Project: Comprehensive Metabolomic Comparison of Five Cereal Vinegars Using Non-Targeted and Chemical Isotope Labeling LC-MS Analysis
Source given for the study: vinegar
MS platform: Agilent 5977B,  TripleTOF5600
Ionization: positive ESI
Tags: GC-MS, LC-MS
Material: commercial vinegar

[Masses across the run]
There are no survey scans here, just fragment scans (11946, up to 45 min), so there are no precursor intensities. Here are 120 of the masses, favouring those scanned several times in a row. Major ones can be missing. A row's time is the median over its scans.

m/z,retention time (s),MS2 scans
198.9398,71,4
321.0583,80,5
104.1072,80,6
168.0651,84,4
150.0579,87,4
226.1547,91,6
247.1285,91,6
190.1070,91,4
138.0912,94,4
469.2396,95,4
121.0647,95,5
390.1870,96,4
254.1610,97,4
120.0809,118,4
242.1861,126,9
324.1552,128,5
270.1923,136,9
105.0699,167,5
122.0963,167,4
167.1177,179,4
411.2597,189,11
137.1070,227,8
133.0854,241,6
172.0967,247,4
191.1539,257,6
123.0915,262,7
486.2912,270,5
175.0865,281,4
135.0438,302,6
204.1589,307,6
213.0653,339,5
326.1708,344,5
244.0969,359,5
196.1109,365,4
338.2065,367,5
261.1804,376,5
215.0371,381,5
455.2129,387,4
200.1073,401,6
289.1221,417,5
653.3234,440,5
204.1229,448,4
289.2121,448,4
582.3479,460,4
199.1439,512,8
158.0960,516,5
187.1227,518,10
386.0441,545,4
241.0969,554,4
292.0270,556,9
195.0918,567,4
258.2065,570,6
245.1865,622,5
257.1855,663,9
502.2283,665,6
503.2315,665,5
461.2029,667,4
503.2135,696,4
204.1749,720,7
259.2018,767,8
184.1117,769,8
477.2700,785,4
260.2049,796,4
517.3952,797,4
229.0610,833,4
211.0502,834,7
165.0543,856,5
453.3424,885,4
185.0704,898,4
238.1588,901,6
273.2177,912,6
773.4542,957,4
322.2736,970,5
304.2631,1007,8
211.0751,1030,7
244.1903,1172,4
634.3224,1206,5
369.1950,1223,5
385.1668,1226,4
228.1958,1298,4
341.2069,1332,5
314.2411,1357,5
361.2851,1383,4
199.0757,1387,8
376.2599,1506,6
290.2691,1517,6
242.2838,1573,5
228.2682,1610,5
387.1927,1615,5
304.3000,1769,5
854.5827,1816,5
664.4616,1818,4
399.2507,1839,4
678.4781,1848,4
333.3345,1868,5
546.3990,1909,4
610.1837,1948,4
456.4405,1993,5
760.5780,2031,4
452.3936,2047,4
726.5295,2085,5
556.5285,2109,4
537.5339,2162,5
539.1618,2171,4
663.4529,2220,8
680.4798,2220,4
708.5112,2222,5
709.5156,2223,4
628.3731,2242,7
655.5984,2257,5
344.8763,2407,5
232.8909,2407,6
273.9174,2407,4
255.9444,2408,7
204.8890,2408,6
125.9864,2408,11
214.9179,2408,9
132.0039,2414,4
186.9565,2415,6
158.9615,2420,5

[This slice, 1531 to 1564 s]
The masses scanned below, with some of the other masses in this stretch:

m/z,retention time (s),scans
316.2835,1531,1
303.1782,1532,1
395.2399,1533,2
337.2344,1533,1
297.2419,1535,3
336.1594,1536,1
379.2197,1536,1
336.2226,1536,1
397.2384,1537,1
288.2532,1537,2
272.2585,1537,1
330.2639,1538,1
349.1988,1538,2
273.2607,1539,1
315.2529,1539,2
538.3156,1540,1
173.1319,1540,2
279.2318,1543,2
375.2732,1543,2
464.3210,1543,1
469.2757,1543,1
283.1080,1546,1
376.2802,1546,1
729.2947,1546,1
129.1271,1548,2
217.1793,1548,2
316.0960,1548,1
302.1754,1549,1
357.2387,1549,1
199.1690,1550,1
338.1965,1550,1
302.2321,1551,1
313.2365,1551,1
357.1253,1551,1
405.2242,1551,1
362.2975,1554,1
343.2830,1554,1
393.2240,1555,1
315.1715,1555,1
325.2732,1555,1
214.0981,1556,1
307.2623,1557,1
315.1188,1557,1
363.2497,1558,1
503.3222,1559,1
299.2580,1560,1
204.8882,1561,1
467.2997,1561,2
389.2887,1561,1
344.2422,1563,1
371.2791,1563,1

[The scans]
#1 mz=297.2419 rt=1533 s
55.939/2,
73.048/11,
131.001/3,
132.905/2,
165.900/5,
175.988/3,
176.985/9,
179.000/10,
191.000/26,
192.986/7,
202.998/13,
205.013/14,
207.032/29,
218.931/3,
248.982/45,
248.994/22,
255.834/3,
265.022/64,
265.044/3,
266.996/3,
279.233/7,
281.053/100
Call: Likely siloxane background ion. (p = 0.95)

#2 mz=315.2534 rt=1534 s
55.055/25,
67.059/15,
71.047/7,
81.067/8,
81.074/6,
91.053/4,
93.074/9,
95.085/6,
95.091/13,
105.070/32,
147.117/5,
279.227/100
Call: Likely formula C18H34O4 ([M+H]+, ion C18H35O4+).

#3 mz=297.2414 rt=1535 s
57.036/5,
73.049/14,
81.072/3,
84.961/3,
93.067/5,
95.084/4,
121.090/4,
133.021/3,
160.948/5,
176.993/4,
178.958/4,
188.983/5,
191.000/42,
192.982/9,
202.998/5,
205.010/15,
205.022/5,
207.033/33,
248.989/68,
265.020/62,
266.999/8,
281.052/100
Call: Likely siloxane background ion. (p = 0.95)

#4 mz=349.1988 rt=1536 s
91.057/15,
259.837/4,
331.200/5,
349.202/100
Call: Ion formula probably C20H29O5+. A better scan would help confirm this.

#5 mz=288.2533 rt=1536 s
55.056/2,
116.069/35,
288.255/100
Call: Composition C16H34NO3+; not identified further. A better scan would help confirm this.

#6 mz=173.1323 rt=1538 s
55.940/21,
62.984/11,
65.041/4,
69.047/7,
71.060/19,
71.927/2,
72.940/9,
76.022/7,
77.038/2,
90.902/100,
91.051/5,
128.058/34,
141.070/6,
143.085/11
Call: Ion formula probably C13H17+. Possibly formed in the source. Much of the strong signal is not assigned to this ion.

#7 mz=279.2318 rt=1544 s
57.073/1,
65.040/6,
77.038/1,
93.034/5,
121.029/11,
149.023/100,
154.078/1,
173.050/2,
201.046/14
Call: Ion formula probably C18H31O2+. Possibly formed in the source. Much of the strong signal is not assigned to this ion.

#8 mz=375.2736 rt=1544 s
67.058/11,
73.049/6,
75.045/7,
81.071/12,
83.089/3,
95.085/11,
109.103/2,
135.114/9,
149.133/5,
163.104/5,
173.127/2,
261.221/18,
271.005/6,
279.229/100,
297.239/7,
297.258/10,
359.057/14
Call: Small ions: 95.085 C7H11+, 81.071 C6H9+.

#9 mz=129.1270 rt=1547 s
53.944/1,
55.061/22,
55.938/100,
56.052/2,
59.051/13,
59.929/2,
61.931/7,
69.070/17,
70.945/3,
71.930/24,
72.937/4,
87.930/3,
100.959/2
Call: Likely formula C8H16O ([M+H]+, ion C8H17O+). Much of the strong signal is not assigned to this ion.

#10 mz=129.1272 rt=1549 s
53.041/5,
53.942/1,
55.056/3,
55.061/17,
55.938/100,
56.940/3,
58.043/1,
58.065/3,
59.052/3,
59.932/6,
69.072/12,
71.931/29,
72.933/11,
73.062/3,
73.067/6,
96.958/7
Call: Likely formula C8H16O ([M+H]+, ion C8H17O+). Much of the strong signal is not assigned to this ion.

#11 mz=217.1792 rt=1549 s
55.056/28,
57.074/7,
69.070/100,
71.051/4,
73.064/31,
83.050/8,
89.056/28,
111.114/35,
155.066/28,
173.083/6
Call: Composition C12H25O3+; not identified further. A better scan would help confirm this.

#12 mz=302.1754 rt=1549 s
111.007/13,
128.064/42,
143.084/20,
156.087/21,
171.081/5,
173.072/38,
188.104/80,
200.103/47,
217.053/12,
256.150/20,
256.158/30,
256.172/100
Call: Composition C18H24NO3+; not identified further. A better scan would help confirm this. Much of the strong signal is not assigned to this ion.

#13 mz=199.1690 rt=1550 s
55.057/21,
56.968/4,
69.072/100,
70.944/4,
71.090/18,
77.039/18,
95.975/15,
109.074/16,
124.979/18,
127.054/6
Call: Composition C12H23O2+; not identified further. Much of the strong signal is not assigned to this ion.

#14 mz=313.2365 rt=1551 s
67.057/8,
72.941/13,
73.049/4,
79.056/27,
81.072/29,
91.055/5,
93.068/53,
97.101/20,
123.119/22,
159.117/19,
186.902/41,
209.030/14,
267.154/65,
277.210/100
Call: Likely formula C18H32O4 ([M+H]+, ion C18H33O4+). Much of the strong signal is not assigned to this ion.

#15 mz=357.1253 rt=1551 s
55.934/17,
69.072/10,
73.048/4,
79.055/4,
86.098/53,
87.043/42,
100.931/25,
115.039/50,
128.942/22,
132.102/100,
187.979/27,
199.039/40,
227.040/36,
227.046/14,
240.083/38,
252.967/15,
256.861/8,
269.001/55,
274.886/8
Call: Small ions: 115.039 C5H7O3+, 87.043 C4H7O2+.

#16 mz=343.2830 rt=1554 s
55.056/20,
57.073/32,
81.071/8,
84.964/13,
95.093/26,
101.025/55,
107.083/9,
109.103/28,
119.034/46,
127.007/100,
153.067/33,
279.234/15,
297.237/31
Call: Likely formula C20H38O4 ([M+H]+, ion C20H39O4+).

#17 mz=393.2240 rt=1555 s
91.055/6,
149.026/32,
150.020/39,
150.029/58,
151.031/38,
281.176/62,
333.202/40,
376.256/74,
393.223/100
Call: Ion formula probably C20H34NaO6+. This spectrum alone may not be enough to confirm it.

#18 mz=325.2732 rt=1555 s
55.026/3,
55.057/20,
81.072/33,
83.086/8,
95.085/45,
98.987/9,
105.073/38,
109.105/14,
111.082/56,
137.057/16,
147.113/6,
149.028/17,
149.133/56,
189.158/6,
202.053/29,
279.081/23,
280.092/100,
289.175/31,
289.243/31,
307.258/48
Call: Ion formula probably C20H37O3+. Much of the strong signal is not assigned to this ion.

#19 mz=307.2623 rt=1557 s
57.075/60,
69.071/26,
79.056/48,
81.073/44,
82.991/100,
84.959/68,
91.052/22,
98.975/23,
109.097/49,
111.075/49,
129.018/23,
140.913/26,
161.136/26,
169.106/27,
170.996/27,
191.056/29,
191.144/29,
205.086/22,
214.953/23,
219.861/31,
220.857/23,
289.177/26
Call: Ion formula probably C20H35O2+. Much of the strong signal is not assigned to this ion.

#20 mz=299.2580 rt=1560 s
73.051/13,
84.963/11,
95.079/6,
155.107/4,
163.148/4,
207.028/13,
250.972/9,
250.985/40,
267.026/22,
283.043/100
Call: Ion formula probably C18H35O3+. A better scan would help confirm this. Much of the strong signal is not assigned to this ion.

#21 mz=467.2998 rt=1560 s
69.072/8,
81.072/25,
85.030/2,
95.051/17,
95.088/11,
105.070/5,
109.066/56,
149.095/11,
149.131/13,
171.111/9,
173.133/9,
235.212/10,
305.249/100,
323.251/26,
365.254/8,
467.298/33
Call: Neutral losses: C6H10O5 to 305.249. Small ions: 173.133 C13H17+, 109.066 C7H9O+.

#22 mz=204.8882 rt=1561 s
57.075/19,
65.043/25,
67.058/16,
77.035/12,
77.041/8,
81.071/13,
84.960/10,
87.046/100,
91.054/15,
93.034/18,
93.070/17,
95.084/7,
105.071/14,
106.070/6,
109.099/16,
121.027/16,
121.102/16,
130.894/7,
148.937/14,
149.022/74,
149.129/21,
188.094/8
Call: Unassigned.

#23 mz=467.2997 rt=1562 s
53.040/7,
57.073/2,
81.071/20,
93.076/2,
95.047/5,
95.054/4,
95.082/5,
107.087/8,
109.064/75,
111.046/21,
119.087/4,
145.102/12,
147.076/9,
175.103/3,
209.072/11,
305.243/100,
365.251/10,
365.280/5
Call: Small ions: 147.076 C5H11N2O3+, 145.102 C11H13+, 81.071 C6H9+, 53.040 C4H5+.

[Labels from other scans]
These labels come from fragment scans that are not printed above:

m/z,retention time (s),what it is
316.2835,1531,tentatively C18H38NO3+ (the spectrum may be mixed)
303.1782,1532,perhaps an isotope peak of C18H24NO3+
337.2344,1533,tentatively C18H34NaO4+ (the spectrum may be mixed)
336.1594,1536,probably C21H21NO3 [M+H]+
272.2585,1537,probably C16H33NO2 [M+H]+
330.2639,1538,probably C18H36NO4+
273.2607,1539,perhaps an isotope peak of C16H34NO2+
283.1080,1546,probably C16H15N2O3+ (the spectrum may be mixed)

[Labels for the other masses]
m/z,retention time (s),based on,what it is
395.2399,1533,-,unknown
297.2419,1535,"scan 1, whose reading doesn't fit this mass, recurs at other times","unknown (perhaps background, or a peak's tail)"
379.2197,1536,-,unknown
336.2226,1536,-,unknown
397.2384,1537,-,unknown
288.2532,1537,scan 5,probably C16H34NO3+
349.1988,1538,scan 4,tentatively C20H29O5+
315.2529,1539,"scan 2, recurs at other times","probably C18H34O4 [M+H]+ (perhaps background, or a peak's tail)"
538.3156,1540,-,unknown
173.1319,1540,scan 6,tentatively C13H17+ (the spectrum may be mixed)
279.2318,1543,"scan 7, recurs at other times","tentatively C18H31O2+ (the spectrum may be mixed) (perhaps background, or a peak's tail)"
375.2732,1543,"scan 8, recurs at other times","unknown (perhaps background, or a peak's tail)"
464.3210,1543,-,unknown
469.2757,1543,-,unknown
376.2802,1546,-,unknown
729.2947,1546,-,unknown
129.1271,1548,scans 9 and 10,probably C8H16O [M+H]+ (the spectrum may be mixed)
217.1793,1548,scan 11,probably C12H25O3+
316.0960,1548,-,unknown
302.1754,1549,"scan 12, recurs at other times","probably C18H24NO3+ (the spectrum may be mixed) (perhaps background, or a peak's tail)"
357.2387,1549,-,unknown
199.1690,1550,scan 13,probably C12H23O2+ (the spectrum may be mixed)
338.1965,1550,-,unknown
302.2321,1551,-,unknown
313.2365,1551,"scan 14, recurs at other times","probably C18H32O4 [M+H]+ (the spectrum may be mixed) (perhaps background, or a peak's tail)"
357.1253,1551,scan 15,unknown
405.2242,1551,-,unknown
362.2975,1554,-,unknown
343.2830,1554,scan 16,probably C20H38O4 [M+H]+
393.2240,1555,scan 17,tentatively C20H34NaO6+
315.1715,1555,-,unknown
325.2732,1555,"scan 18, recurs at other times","tentatively C20H37O3+ (the spectrum may be mixed) (perhaps background, or a peak's tail)"
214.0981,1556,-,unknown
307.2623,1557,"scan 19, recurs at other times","tentatively C20H35O2+ (the spectrum may be mixed) (perhaps background, or a peak's tail)"
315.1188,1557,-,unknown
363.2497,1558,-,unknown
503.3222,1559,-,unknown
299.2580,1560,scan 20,tentatively C18H35O3+ (the spectrum may be mixed)
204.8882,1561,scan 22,unknown
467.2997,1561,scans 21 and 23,unknown
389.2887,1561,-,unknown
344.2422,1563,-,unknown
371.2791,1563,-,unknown